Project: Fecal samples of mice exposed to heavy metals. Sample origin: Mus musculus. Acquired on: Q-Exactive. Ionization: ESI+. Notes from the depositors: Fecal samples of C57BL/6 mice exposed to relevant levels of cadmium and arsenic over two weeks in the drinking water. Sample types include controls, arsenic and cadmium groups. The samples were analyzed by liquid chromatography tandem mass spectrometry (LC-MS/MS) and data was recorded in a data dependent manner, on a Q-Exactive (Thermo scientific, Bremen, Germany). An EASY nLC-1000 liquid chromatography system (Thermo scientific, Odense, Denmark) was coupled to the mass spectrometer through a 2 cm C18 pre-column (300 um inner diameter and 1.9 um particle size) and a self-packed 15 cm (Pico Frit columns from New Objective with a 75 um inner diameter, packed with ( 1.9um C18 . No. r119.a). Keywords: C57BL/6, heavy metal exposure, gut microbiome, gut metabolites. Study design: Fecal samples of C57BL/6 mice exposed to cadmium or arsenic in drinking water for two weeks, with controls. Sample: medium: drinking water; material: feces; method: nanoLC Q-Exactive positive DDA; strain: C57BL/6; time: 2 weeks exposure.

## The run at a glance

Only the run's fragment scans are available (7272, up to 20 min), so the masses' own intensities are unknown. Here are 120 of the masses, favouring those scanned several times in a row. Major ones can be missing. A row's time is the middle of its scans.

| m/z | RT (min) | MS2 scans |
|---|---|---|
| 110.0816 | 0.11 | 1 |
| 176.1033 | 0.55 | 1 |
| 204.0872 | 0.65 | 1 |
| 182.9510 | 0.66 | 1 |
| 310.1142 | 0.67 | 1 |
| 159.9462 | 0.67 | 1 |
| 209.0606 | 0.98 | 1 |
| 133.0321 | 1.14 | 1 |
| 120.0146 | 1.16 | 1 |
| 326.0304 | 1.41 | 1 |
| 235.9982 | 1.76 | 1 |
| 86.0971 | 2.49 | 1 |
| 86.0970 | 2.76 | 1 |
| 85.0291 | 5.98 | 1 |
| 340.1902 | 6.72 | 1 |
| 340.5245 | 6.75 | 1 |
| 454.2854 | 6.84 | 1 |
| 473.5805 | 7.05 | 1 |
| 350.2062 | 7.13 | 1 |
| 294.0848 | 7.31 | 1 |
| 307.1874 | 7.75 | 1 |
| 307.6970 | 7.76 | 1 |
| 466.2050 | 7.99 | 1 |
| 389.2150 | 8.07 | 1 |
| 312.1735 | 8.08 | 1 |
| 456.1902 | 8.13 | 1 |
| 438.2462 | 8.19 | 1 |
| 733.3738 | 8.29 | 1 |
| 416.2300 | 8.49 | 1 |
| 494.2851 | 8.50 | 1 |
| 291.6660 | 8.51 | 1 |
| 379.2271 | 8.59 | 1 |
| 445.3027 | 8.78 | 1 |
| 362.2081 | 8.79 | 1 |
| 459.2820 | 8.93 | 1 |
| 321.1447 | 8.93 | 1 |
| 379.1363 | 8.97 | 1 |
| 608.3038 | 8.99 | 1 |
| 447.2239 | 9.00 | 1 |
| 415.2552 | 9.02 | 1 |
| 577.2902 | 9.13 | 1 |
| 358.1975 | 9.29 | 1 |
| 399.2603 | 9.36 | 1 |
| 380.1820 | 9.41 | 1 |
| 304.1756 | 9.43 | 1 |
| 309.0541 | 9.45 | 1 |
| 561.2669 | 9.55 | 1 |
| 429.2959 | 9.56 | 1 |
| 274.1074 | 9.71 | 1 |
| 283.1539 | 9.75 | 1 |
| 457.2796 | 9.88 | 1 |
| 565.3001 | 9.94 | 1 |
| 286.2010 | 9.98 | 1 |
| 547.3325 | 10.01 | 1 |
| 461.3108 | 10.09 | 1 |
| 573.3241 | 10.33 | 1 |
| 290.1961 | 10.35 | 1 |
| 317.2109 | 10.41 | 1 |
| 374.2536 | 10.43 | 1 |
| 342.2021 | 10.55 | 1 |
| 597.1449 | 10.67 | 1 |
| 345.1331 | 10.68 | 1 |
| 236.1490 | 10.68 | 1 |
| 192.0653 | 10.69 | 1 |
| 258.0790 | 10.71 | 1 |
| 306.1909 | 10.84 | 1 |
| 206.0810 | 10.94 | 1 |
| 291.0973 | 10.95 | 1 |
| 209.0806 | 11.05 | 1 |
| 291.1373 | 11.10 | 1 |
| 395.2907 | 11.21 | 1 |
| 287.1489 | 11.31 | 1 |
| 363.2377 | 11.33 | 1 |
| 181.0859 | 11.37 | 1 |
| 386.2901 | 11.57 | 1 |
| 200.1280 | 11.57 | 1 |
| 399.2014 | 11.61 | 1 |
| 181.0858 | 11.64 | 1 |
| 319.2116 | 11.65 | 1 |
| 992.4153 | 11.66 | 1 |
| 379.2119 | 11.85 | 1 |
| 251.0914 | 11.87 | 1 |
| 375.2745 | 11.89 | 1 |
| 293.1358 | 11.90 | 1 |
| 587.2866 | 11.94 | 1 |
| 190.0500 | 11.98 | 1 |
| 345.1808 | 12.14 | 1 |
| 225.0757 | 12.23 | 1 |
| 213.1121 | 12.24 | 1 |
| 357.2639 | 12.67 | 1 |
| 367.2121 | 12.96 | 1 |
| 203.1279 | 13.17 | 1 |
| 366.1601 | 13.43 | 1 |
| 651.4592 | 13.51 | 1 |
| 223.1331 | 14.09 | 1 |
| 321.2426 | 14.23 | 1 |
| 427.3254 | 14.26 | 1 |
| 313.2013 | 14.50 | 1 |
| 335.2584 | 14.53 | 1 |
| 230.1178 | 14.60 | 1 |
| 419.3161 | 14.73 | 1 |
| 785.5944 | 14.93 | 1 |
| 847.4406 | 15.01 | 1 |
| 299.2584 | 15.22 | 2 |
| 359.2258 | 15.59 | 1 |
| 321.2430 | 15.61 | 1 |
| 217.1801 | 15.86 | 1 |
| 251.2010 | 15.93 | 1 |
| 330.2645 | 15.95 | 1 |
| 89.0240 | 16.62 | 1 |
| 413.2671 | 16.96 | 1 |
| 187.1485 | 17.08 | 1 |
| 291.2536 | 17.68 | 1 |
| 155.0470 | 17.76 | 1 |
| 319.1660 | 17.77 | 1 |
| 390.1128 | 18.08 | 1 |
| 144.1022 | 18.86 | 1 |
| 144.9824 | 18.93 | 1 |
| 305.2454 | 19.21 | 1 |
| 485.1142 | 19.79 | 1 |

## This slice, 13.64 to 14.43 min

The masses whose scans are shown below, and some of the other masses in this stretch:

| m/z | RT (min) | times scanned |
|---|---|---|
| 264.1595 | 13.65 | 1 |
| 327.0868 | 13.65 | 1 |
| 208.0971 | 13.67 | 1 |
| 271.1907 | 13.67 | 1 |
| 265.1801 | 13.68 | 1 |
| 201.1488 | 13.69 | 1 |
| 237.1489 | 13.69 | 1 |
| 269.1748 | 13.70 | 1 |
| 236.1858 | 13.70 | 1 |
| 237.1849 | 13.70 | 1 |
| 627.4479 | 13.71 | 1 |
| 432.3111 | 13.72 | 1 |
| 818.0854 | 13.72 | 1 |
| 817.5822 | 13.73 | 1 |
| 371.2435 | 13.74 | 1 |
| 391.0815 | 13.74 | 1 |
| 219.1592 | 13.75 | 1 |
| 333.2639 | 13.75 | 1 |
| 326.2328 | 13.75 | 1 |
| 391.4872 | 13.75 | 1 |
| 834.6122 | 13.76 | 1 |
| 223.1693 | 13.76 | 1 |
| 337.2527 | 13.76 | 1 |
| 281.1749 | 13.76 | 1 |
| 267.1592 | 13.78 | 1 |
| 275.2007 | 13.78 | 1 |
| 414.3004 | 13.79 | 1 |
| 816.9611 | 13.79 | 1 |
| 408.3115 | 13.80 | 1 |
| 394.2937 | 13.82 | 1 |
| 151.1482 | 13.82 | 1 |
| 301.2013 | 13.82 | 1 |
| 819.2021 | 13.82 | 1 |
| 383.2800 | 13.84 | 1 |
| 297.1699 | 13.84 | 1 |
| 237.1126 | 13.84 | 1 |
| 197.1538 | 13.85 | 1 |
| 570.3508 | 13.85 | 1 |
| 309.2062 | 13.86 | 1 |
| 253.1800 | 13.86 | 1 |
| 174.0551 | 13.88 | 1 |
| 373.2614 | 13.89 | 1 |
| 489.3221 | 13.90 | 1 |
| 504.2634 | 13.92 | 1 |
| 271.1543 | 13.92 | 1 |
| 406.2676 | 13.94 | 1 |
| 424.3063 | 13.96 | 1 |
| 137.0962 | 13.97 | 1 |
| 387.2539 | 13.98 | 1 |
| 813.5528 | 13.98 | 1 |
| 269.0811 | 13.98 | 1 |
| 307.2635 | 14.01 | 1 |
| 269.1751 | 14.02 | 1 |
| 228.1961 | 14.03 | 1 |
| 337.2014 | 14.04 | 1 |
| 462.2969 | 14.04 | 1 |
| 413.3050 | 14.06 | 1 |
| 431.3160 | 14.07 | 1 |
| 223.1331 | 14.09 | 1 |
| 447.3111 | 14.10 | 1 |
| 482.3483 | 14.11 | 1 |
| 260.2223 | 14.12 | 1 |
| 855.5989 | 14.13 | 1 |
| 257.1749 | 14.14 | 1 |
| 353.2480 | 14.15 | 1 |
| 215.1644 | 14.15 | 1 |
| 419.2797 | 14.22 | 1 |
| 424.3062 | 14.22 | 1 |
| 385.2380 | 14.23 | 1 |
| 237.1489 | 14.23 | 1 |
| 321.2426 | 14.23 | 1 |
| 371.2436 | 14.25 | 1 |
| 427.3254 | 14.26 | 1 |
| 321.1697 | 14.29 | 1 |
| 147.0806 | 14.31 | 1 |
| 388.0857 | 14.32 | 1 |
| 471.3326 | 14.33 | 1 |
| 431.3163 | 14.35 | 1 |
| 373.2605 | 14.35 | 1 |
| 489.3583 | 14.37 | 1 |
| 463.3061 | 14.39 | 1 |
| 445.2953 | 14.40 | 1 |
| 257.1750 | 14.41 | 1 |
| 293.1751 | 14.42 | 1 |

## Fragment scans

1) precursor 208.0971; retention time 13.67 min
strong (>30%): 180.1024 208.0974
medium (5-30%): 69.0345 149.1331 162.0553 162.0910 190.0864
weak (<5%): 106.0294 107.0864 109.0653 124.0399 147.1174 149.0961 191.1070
C11H14NO3+; most likely C11H13NO3 as [M+H]+. No structure assigned.
Annotated peaks: 69.0345 C4H5O+; 106.0294 C6H4NO+; 107.0864 C8H11+; 109.0653 C7H9O+ (loss of C4H5NO2); 124.0399 C6H6NO2+ (loss of C5H8O); 149.0961 C10H13O+ (loss of CHNO2); 162.0553 C9H8NO2+ (loss of C2H6O); 162.0910 C10H12NO+ (loss of CH2O2); 180.1024 C10H14NO2+ (loss of CO); 190.0864 C11H12NO2+ (loss of H2O); 208.0974 C11H14NO3+ precursor

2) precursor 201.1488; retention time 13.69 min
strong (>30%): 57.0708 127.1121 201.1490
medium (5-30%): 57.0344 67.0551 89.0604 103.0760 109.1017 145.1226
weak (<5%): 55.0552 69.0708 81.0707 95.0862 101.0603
Ion formula C11H21O3+; adduct and structure open.
Annotated peaks: 57.0344 C3H5O+; 57.0708 C4H9+; 67.0551 C5H7+; 103.0760 C5H11O2+ (loss of C6H10O); 109.1017 C8H13+ (loss of C3H8O3); 127.1121 C8H15O+ (loss of C3H6O2); 145.1226 C8H17O2+ (loss of C3H4O); 201.1490 C11H21O3+ precursor

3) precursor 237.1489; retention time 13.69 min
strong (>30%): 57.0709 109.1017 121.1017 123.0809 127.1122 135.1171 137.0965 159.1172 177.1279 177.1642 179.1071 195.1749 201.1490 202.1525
C14H21O3+; most likely C14H20O3 as [M+H]+. No structure assigned.
Annotated peaks: 57.0709 C4H9+; 109.1017 C8H13+; 121.1017 C9H13+; 123.0809 C8H11O+; 127.1122 C8H15O+; 135.1171 C10H15+; 137.0965 C9H13O+; 159.1172 C12H15+ (loss of C2H6O3); 177.1279 C12H17O+ (loss of C2H4O2); 179.1071 C11H15O2+ (loss of C3H6O)

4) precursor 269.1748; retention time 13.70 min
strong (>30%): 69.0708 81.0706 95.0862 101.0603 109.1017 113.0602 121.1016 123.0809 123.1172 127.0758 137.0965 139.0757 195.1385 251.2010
Ion formula C15H25O4+; adduct and structure open.
Annotated peaks: 69.0708 C5H9+; 81.0706 C6H9+; 95.0862 C7H11+; 101.0603 C5H9O2+; 109.1017 C8H13+; 113.0602 C6H9O2+; 121.1016 C9H13+; 123.0809 C8H11O+; 123.1172 C9H15+; 127.0758 C7H11O2+; 137.0965 C9H13O+; 139.0757 C8H11O2+; 195.1385 C12H19O2+ (loss of C3H6O2)

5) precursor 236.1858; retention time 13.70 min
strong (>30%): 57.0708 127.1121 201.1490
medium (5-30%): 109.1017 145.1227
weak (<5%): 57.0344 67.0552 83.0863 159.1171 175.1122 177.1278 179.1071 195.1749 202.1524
Ion formula C11H26NO4+; adduct and structure open.
Annotated peaks: 57.0708 C4H9+; 109.1017 C8H13+; 127.1121 C8H15O+; 145.1227 C8H17O2+ (loss of C3H9NO2); 201.1490 C11H21O3+ (loss of H2O + NH3)

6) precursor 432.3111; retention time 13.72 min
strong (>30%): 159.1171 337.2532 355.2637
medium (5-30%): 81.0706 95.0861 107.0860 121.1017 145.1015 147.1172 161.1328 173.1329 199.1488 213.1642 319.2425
Ion formula C26H42NO4+; adduct and structure open. Class: Steroids and steroid derivatives.
Annotated peaks: 81.0706 C6H9+; 95.0861 C7H11+; 107.0860 C8H11+; 121.1017 C9H13+; 145.1015 C11H13+; 147.1172 C11H15+; 159.1171 C12H15+; 161.1328 C12H17+; 173.1329 C13H17+; 199.1488 C15H19+; 213.1642 C16H21+; 319.2425 C24H31+; 337.2532 C24H33O+; 355.2637 C24H35O2+ (loss of C2H7NO2)

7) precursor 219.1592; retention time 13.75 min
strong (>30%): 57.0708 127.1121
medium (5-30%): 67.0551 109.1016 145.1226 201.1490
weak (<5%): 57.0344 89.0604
[M+H]+ of MG 8:0, C11H22O4; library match, given at the level the spectrum supports. Compound class: monoacylglycerol.
Annotated peaks: 57.0344 C3H5O+; 57.0708 C4H9+; 67.0551 C5H7+; 89.0604 C4H9O2+; 109.1016 C8H13+; 127.1121 C8H15O+ (loss of C3H8O3); 145.1226 C8H17O2+ (loss of C3H6O2); 201.1490 C11H21O3+ (loss of H2O)

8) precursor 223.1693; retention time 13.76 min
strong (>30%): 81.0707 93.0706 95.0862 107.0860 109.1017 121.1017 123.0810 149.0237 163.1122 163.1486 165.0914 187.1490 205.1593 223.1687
Ion formula C14H23O2+; adduct and structure open.
Annotated peaks: 81.0707 C6H9+; 93.0706 C7H9+; 95.0862 C7H11+; 107.0860 C8H11+; 109.1017 C8H13+; 121.1017 C9H13+; 123.0810 C8H11O+; 163.1122 C11H15O+ (loss of C3H8O); 163.1486 C12H19+ (loss of C2H4O2); 165.0914 C10H13O2+ (loss of C4H10); 187.1490 C14H19+ (loss of 2 H2O); 205.1593 C14H21O+ (loss of H2O); 223.1687 C14H23O2+ precursor

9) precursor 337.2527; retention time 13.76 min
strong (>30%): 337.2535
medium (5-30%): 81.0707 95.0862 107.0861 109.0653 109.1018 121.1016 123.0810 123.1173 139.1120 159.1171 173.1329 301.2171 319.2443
Best ion formula, uncertain: C24H33O+.
Annotated peaks: 81.0707 C6H9+; 95.0862 C7H11+; 107.0861 C8H11+; 109.0653 C7H9O+; 109.1018 C8H13+; 121.1016 C9H13+; 123.0810 C8H11O+; 123.1173 C9H15+; 139.1120 C9H15O+; 159.1171 C12H15+; 173.1329 C13H17+; 319.2443 C24H31+ (loss of H2O); 337.2535 C24H33O+ precursor

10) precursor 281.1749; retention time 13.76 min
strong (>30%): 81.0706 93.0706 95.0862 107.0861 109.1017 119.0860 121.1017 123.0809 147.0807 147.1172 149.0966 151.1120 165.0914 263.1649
Best ion formula, uncertain: C16H25O4+.
Annotated peaks: 81.0706 C6H9+; 93.0706 C7H9+; 95.0862 C7H11+; 107.0861 C8H11+; 109.1017 C8H13+; 119.0860 C9H11+; 121.1017 C9H13+; 123.0809 C8H11O+; 147.0807 C10H11O+; 147.1172 C11H15+; 149.0966 C10H13O+; 151.1120 C10H15O+; 165.0914 C10H13O2+; 263.1649 C16H23O3+ (loss of H2O)

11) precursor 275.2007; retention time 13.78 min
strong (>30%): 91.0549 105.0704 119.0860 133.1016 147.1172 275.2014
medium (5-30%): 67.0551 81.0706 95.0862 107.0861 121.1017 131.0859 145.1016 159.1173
Ion formula C18H27O2+; adduct and structure open. Class: Fatty Acyls.
Annotated peaks: 67.0551 C5H7+; 81.0706 C6H9+; 91.0549 C7H7+; 95.0862 C7H11+; 105.0704 C8H9+; 107.0861 C8H11+; 119.0860 C9H11+; 121.1017 C9H13+; 131.0859 C10H11+; 133.1016 C10H13+; 145.1016 C11H13+; 147.1172 C11H15+; 159.1173 C12H15+; 275.2014 C18H27O2+ precursor

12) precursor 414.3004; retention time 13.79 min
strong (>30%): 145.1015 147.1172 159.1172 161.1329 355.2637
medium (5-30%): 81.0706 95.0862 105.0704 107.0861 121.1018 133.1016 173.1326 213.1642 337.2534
[M+H-2H2O]+ of C26H43NO5; a weak lead is Glycoursodeoxycholic acid, CC(CCC(=O)NCC(=O)O)C1CCC2C3C(O)CC4CC(O)CCC4(C)C3CCC12C or something close to it. Class: Steroids and steroid derivatives.
Annotated peaks: 81.0706 C6H9+; 95.0862 C7H11+; 105.0704 C8H9+; 107.0861 C8H11+; 121.1018 C9H13+; 133.1016 C10H13+; 145.1015 C11H13+; 147.1172 C11H15+; 159.1172 C12H15+; 161.1329 C12H17+; 173.1326 C13H17+; 213.1642 C16H21+; 337.2534 C24H33O+ (loss of C2H7NO2); 355.2637 C24H35O2+ (loss of C2H5NO)
Ranked candidates: Glycoursodeoxycholic acid, CC(CCC(=O)NCC(=O)O)C1CCC2C3C(O)CC4CC(O)CCC4(C)C3CCC12C as [M+H-2H2O]+ (15%); Glycohyodeoxycholic acid, CC(CCC(=O)NCC(=O)O)C1CCC2C3CC(O)C4CC(O)CCC4(C)C3CCC12C as [M+H-2H2O]+ (8%); CC(CCC(=O)O)C1CCC2C3C(O)CC4CC(OC(=O)CN)CCC4(C)C3CCC12C as [M+H-2H2O]+ (7%); CC(CCC(=O)NCC(=O)O)C1CCC2C3CC=C4CC(O)CCC4(C)C3CCC12C as [M+H-H2O]+ (4%); other (66%)

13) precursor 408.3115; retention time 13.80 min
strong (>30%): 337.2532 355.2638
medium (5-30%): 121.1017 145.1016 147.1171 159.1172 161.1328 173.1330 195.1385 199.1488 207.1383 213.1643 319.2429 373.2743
Ion formula C24H42NO4+; adduct and structure open. Class: Steroids and steroid derivatives.
Annotated peaks: 121.1017 C9H13+; 145.1016 C11H13+; 147.1171 C11H15+; 159.1172 C12H15+; 161.1328 C12H17+; 173.1330 C13H17+; 195.1385 C12H19O2+; 199.1488 C15H19+; 207.1383 C13H19O2+; 213.1643 C16H21+; 319.2429 C24H31+; 337.2532 C24H33O+; 355.2638 C24H35O2+ (loss of 2 H2O + NH3); 373.2743 C24H37O3+ (loss of H2O + NH3)

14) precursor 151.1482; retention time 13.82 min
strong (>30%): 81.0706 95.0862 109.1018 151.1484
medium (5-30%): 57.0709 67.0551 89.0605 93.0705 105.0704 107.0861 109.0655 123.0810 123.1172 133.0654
Ion formula C11H19+; adduct and structure open.
Annotated peaks: 57.0709 C4H9+ (loss of C7H10); 67.0551 C5H7+ (loss of C6H12); 81.0706 C6H9+ (loss of C5H10); 93.0705 C7H9+ (loss of C4H10); 95.0862 C7H11+ (loss of C4H8); 107.0861 C8H11+ (loss of C3H8); 109.1018 C8H13+ (loss of C3H6); 123.1172 C9H15+ (loss of C2H4); 151.1484 C11H19+ precursor

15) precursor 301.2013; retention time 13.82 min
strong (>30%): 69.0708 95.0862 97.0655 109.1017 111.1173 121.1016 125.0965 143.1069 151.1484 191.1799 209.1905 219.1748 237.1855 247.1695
C16H29O5+; most likely C16H28O5 as [M+H]+. No structure assigned.
Annotated peaks: 69.0708 C5H9+; 95.0862 C7H11+; 97.0655 C6H9O+; 109.1017 C8H13+; 111.1173 C8H15+; 121.1016 C9H13+; 125.0965 C8H13O+; 143.1069 C8H15O2+; 151.1484 C11H19+; 191.1799 C14H23+; 209.1905 C14H25O+ (loss of C2H4O4); 219.1748 C15H23O+; 237.1855 C15H25O2+ (loss of CH2O2 + H2O); 247.1695 C16H23O2+ (loss of 3 H2O)

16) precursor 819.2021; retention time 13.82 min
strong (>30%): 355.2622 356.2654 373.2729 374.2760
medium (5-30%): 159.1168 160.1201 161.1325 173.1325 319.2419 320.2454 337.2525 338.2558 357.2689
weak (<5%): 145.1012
Fragments with one fitting formula: 173.1325 C13H17+, 161.1325 C12H17+, 159.1168 C12H15+.

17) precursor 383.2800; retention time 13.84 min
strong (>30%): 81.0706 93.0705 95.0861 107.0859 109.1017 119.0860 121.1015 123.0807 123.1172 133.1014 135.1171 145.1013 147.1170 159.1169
C22H39O5+; most likely C22H38O5 as [M+H]+. No structure assigned. Class: Prenol lipids.
Annotated peaks: 81.0706 C6H9+; 93.0705 C7H9+; 95.0861 C7H11+; 107.0859 C8H11+; 109.1017 C8H13+; 119.0860 C9H11+; 121.1015 C9H13+; 123.0807 C8H11O+; 123.1172 C9H15+; 133.1014 C10H13+; 135.1171 C10H15+; 145.1013 C11H13+; 147.1170 C11H15+; 159.1169 C12H15+

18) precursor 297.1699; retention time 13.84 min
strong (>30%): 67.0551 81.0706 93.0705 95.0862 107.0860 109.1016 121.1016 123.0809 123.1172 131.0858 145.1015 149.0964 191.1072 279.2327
Ion formula C16H25O5+; adduct and structure open.
Annotated peaks: 67.0551 C5H7+; 81.0706 C6H9+; 93.0705 C7H9+; 95.0862 C7H11+; 107.0860 C8H11+; 109.1016 C8H13+; 121.1016 C9H13+; 123.0809 C8H11O+; 123.1172 C9H15+; 131.0858 C10H11+; 145.1015 C11H13+; 149.0964 C10H13O+; 191.1072 C12H15O2+

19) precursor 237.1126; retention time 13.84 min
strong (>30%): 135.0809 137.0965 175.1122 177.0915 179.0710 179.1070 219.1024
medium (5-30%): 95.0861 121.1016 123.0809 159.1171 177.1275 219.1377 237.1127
Ion formula C13H17O4+; adduct and structure open.
Annotated peaks: 95.0861 C7H11+; 121.1016 C9H13+; 123.0809 C8H11O+; 135.0809 C9H11O+; 137.0965 C9H13O+; 159.1171 C12H15+ (loss of CH2O4); 175.1122 C12H15O+ (loss of CH2O3); 177.0915 C11H13O2+ (loss of C2H4O2); 179.0710 C10H11O3+ (loss of C3H6O); 179.1070 C11H15O2+ (loss of C2H2O2); 219.1024 C13H15O3+ (loss of H2O); 237.1127 C13H17O4+ precursor

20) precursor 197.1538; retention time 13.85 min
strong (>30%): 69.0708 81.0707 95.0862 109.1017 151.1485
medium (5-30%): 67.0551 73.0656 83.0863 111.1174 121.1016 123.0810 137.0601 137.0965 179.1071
Ion formula C12H21O2+; adduct and structure open.
Annotated peaks: 67.0551 C5H7+; 69.0708 C5H9+; 73.0656 C4H9O+; 81.0707 C6H9+; 83.0863 C6H11+; 95.0862 C7H11+; 109.1017 C8H13+ (loss of C4H8O2); 111.1174 C8H15+ (loss of C4H6O2); 121.1016 C9H13+ (loss of C3H8O2); 123.0810 C8H11O+ (loss of C4H10O); 137.0965 C9H13O+ (loss of C3H8O); 151.1485 C11H19+ (loss of CH2O2)

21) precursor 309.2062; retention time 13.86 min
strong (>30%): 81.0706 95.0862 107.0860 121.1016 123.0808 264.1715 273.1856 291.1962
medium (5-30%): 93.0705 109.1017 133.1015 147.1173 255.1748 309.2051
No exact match. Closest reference: FA 18:2;O3 ([M+H-H2O]+ 311.2217), shifted by -2.0157 (-H2). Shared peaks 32, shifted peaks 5. Ion formula C18H29O4+. The formula is firmer than the structure.
Annotated peaks: 81.0706 C6H9+; 93.0705 C7H9+; 95.0862 C7H11+; 107.0860 C8H11+; 109.1017 C8H13+; 121.1016 C9H13+; 123.0808 C8H11O+; 133.1015 C10H13+; 147.1173 C11H15+; 255.1748 C18H23O+ (loss of 3 H2O); 273.1856 C18H25O2+ (loss of 2 H2O); 291.1962 C18H27O3+ (loss of H2O); 309.2051 C18H29O4+ precursor

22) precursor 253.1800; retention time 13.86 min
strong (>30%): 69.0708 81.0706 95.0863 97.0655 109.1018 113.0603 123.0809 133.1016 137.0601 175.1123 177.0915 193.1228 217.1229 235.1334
C15H25O3+; most likely C15H24O3 as [M+H]+. No structure assigned.
Annotated peaks: 69.0708 C5H9+; 81.0706 C6H9+; 95.0863 C7H11+; 97.0655 C6H9O+; 109.1018 C8H13+; 113.0603 C6H9O2+; 123.0809 C8H11O+; 133.1016 C10H13+; 137.0601 C8H9O2+; 175.1123 C12H15O+; 193.1228 C12H17O2+ (loss of C3H8O)

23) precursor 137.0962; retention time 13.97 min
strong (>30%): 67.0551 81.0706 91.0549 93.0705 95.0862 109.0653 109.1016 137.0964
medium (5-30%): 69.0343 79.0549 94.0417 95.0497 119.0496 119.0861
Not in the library, but it fragments like Myrtenal (CC1(C)C2CC=C(C=O)C1C2) offset by -14.0157 = -CH2. (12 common, 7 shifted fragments) So [M+H]+ of C9H12O. Likely change: one CH2 fewer (demethylated form or lower homolog). The formula is firmer than the structure.
Annotated peaks: 67.0551 C5H7+ (loss of C4H6O); 69.0343 C4H5O+ (loss of C5H8); 79.0549 C6H7+ (loss of C3H6O); 81.0706 C6H9+ (loss of C3H4O); 91.0549 C7H7+ (loss of C2H6O); 93.0705 C7H9+ (loss of C2H4O); 95.0497 C6H7O+ (loss of C3H6); 95.0862 C7H11+ (loss of C2H2O); 109.0653 C7H9O+ (loss of C2H4); 109.1016 C8H13+ (loss of CO); 119.0861 C9H11+ (loss of H2O); 137.0964 C9H13O+ precursor

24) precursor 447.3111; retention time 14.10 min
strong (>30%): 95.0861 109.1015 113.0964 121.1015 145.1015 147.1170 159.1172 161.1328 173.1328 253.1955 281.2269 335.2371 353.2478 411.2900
Ion formula C27H43O5+; adduct and structure open. Class: Steroids and steroid derivatives.
Annotated peaks: 95.0861 C7H11+; 109.1015 C8H13+; 113.0964 C7H13O+; 121.1015 C9H13+; 145.1015 C11H13+; 147.1170 C11H15+; 159.1172 C12H15+; 161.1328 C12H17+; 173.1328 C13H17+; 253.1955 C19H25+; 281.2269 C21H29+; 335.2371 C24H31O+; 353.2478 C24H33O2+; 411.2900 C27H39O3+ (loss of 2 H2O)

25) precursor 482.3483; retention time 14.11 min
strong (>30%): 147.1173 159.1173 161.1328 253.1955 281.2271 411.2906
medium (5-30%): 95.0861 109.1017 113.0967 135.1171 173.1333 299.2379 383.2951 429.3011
C27H48NO6+; most likely C27H44O6 as [M+NH4]+. No structure assigned. Class: Steroids and steroid derivatives.
Annotated peaks: 95.0861 C7H11+; 109.1017 C8H13+; 113.0967 C7H13O+; 135.1171 C10H15+; 147.1173 C11H15+; 159.1173 C12H15+; 161.1328 C12H17+; 173.1333 C13H17+; 253.1955 C19H25+; 383.2951 C26H39O2+; 411.2906 C27H39O3+; 429.3011 C27H41O4+ (loss of 2 H2O + NH3)

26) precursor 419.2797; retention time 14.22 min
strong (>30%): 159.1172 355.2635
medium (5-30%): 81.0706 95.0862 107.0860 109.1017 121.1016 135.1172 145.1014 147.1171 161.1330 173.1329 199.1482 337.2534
Ion formula C25H39O5+; adduct and structure open. Class: Steroids and steroid derivatives.
Annotated peaks: 81.0706 C6H9+; 95.0862 C7H11+; 107.0860 C8H11+; 109.1017 C8H13+; 121.1016 C9H13+; 135.1172 C10H15+; 145.1014 C11H13+; 147.1171 C11H15+; 159.1172 C12H15+; 161.1330 C12H17+; 173.1329 C13H17+; 199.1482 C15H19+; 337.2534 C24H33O+; 355.2635 C24H35O2+ (loss of CH2O2 + H2O)

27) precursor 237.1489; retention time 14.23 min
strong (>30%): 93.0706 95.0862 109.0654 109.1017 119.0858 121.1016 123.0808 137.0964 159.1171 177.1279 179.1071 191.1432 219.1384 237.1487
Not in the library, but it fragments like Walleminone (C=C1CC(O)C(O)C(C)C(=O)CC2C1CC2(C)C) offset by -16.0313 = -CH4. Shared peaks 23, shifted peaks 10. So [M+H]+ of C14H20O3. The scaffold is a hypothesis.
Annotated peaks: 93.0706 C7H9+; 95.0862 C7H11+; 109.0654 C7H9O+; 109.1017 C8H13+; 119.0858 C9H11+; 121.1016 C9H13+; 123.0808 C8H11O+; 137.0964 C9H13O+; 159.1171 C12H15+ (loss of C2H6O3); 177.1279 C12H17O+ (loss of C2H4O2); 179.1071 C11H15O2+ (loss of C3H6O); 219.1384 C14H19O2+ (loss of H2O); 237.1487 C14H21O3+ precursor

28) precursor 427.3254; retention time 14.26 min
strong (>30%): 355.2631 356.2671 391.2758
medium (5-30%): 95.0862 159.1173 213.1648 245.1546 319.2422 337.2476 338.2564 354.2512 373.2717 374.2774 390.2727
Ion formula C24H44NO5+; adduct and structure open. The selected precursor is its M+1 isotope peak.

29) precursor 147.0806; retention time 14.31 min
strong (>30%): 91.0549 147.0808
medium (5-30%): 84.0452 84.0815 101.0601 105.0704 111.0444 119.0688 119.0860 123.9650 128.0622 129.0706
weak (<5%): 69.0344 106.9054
C10H11O+; most likely C10H10O as [M+H]+. No structure assigned.
Annotated peaks: 91.0549 C7H7+ (loss of C3H4O); 105.0704 C8H9+ (loss of C2H2O); 119.0860 C9H11+ (loss of CO); 129.0706 C10H9+ (loss of H2O); 147.0808 C10H11O+ precursor
Ranked candidates for C10H10O [M+H]+: 2-Methyl-3-phenyl-2-propenal, CC(C=O)=Cc1ccccc1 (5%); 2-Phenyl-2-butenal, CC=C(C=O)c1ccccc1 (5%); other (90%)

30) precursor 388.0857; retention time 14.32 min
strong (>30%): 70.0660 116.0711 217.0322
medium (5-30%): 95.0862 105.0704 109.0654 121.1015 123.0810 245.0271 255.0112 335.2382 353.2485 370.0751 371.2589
Ranked ion formulas (unconfirmed): C19H18NO6S+, score 0.86. If right, neutral C19H17NO6S, [M+H]+. Under C19H18NO6S+: assigned ions: 370.0751 C19H16NO5S+, 245.0271 C13H9O3S+, 217.0322 C12H9O2S+, 123.0810 C8H11O+, 121.1015 C9H13+, 116.0711 C5H10NO2+, 109.0654 C7H9O+, 105.0704 C8H9+, 95.0862 C7H11+, 70.0660 C4H8N+. Neutral losses: H2O to 370.0751.

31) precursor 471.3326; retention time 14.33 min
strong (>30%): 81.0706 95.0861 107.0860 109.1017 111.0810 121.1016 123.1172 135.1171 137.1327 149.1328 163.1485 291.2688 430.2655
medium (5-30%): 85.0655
Ranked ion formulas (unconfirmed): C26H47O7+, score 0.79. If right, neutral C26H46O7, [M+H]+. Under C26H47O7+: fragment formulas: 291.2688 C20H35O+, 163.1485 C12H19+, 149.1328 C11H17+, 137.1327 C10H17+, 135.1171 C10H15+, 123.1172 C9H15+, 121.1016 C9H13+, 111.0810 C7H11O+, 109.1017 C8H13+, 107.0860 C8H11+, 95.0861 C7H11+, 85.0655 C5H9O+, 81.0706 C6H9+. Neutral losses: C6H12O6 to 291.2688.

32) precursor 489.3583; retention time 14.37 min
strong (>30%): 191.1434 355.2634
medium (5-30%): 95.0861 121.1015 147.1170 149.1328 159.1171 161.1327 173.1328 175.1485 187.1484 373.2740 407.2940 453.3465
Ion formula C30H49O5+; adduct and structure open.
Annotated peaks: 95.0861 C7H11+; 121.1015 C9H13+; 147.1170 C11H15+; 149.1328 C11H17+; 159.1171 C12H15+; 161.1327 C12H17+; 173.1328 C13H17+; 175.1485 C13H19+; 187.1484 C14H19+; 191.1434 C13H19O+; 355.2634 C24H35O2+; 373.2740 C24H37O3+

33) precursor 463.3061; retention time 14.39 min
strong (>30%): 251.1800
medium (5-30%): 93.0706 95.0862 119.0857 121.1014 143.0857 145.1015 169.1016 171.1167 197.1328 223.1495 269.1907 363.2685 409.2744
Ion formula C27H43O6+; adduct and structure open.
Annotated peaks: 93.0706 C7H9+; 95.0862 C7H11+; 119.0857 C9H11+; 121.1014 C9H13+; 143.0857 C11H11+; 145.1015 C11H13+; 169.1016 C13H13+; 171.1167 C13H15+; 197.1328 C15H17+; 223.1495 C17H19+; 251.1800 C19H23+; 269.1907 C19H25O+; 363.2685 C26H35O+; 409.2744 C27H37O3+ (loss of 3 H2O)

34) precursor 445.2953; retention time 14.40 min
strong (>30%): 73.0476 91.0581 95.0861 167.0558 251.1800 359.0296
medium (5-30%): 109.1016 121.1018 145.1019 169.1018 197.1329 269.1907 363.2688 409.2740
Ion formula C27H41O5+; adduct and structure open.
Annotated peaks: 95.0861 C7H11+; 109.1016 C8H13+; 121.1018 C9H13+; 145.1019 C11H13+; 169.1018 C13H13+; 197.1329 C15H17+; 251.1800 C19H23+; 269.1907 C19H25O+; 363.2688 C26H35O+; 409.2740 C27H37O3+ (loss of 2 H2O)

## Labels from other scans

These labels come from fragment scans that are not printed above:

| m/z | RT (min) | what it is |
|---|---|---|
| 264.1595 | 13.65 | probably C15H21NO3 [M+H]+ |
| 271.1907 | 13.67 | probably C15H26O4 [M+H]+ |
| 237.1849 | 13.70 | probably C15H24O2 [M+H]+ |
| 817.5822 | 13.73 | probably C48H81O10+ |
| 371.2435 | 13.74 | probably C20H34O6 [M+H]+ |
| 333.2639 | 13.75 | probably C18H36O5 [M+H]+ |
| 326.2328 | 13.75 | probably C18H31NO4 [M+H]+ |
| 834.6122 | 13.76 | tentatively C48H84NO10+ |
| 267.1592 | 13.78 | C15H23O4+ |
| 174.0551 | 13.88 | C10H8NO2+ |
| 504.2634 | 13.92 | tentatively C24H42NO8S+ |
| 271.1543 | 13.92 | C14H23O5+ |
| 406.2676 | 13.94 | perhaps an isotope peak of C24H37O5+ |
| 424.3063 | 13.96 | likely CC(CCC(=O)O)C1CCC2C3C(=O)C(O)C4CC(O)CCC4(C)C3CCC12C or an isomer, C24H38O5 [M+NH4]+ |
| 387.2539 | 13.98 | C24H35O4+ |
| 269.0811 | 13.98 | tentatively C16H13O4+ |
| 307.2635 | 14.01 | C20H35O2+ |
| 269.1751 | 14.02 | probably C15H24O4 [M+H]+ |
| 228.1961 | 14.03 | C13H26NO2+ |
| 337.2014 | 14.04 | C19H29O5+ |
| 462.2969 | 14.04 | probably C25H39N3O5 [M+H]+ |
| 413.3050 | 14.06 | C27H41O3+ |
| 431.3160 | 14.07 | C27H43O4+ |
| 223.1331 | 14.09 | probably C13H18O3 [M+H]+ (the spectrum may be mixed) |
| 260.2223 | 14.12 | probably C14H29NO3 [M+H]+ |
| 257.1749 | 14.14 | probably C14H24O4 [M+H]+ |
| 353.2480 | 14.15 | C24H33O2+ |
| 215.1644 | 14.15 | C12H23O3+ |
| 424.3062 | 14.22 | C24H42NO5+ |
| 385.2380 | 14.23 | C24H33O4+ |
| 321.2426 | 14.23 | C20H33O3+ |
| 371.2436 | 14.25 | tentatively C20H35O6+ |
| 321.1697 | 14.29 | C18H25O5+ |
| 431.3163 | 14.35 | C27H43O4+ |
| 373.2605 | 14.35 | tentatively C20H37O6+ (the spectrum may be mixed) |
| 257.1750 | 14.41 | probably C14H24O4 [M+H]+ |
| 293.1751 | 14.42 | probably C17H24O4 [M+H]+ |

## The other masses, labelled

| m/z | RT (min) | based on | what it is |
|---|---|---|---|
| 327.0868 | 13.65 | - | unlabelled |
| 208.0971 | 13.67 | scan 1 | probably C11H13NO3 [M+H]+ |
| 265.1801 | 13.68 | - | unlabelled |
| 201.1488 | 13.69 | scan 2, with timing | probably [M+H-H2O]+ of the molecule that gives 219.1592 (putatively MG 8:0) |
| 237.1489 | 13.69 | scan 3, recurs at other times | probably C14H20O3 [M+H]+ (perhaps background, or a peak's tail) |
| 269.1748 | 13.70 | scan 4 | C15H25O4+ |
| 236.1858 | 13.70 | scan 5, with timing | probably [M+NH4]+ of the molecule that gives 219.1592 (putatively MG 8:0) |
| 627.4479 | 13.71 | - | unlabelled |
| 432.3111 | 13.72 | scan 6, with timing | probably [M+H-H2O]+ of the molecule that gives 414.3004 (tentatively Glycoursodeoxycholic acid or an isomer) |
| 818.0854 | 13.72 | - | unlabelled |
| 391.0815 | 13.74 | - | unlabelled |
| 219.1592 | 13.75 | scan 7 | putatively MG 8:0, C11H22O4 [M+H]+ |
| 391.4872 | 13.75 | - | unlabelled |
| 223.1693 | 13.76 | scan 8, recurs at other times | C14H23O2+ (perhaps background, or a peak's tail) |
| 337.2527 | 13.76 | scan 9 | tentatively C24H33O+ |
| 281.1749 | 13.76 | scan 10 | tentatively C16H25O4+ |
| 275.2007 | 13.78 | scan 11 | C18H27O2+ |
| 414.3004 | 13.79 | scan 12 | tentatively Glycoursodeoxycholic acid or an isomer, C26H43NO5 [M+H-2H2O]+ |
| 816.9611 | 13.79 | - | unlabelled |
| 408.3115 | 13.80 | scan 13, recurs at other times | C24H42NO4+ (perhaps background, or a peak's tail) |
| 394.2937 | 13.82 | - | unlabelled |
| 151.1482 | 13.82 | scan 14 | C11H19+ |
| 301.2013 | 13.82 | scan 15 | probably C16H28O5 [M+H]+ |
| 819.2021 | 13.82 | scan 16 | unlabelled |
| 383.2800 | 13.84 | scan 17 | probably C22H38O5 [M+H]+ |
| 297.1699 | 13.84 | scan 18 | C16H25O5+ |
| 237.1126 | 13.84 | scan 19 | C13H17O4+ |
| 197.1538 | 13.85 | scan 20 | C12H21O2+ |
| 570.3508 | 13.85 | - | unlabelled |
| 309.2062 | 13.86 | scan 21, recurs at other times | C18H29O4+ (perhaps background, or a peak's tail) |
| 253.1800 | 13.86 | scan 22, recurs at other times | probably C15H24O3 [M+H]+ (perhaps background, or a peak's tail) |
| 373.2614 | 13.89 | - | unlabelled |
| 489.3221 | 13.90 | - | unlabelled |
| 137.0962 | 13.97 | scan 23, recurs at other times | probably C9H12O [M+H]+ (perhaps background, or a peak's tail) |
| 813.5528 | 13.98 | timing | probably [2M+H]+ of the molecule that gives 424.3063 (C24H38O5) |
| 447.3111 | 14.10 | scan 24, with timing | probably [M+H-H2O]+ of the molecule that gives 482.3483 (C27H44O6) |
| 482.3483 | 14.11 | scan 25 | probably C27H44O6 [M+NH4]+ |
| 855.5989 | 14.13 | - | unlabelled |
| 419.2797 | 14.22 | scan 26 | C25H39O5+ |
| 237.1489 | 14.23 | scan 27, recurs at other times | probably C14H20O3 [M+H]+ (perhaps background, or a peak's tail) |
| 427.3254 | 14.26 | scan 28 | perhaps an isotope peak of C24H44NO5+ |
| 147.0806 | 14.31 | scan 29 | probably C10H10O [M+H]+ |
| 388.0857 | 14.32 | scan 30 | unlabelled |
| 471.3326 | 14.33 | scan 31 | unlabelled |
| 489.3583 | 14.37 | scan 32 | C30H49O5+ |
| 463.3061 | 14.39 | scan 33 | C27H43O6+ |
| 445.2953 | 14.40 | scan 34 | C27H41O5+ |

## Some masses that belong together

- At 13.75 min, 3 masses probably come from one molecule, putatively MG 8:0 (C11H22O4): 219.1592 [M+H]+, 236.1858 [M+NH4]+ and 201.1488 [M+H-H2O]+.
- At 13.79 min, 2 masses probably come from one molecule, tentatively Glycoursodeoxycholic acid or an isomer (C26H43NO5): 414.3004 [M+H-2H2O]+ and 432.3111 [M+H-H2O]+.
- At 13.96 min, 2 masses probably come from one molecule, likely CC(CCC(=O)O)C1CCC2C3C(=O)C(O)C4CC(O)CCC4(C)C3CCC12C or an isomer (C24H38O5): 424.3063 [M+NH4]+ and 813.5528 [2M+H]+.
- At 14.11 min, 2 masses probably come from one molecule, C27H44O6: 482.3483 [M+NH4]+ and 447.3111 [M+H-H2O]+.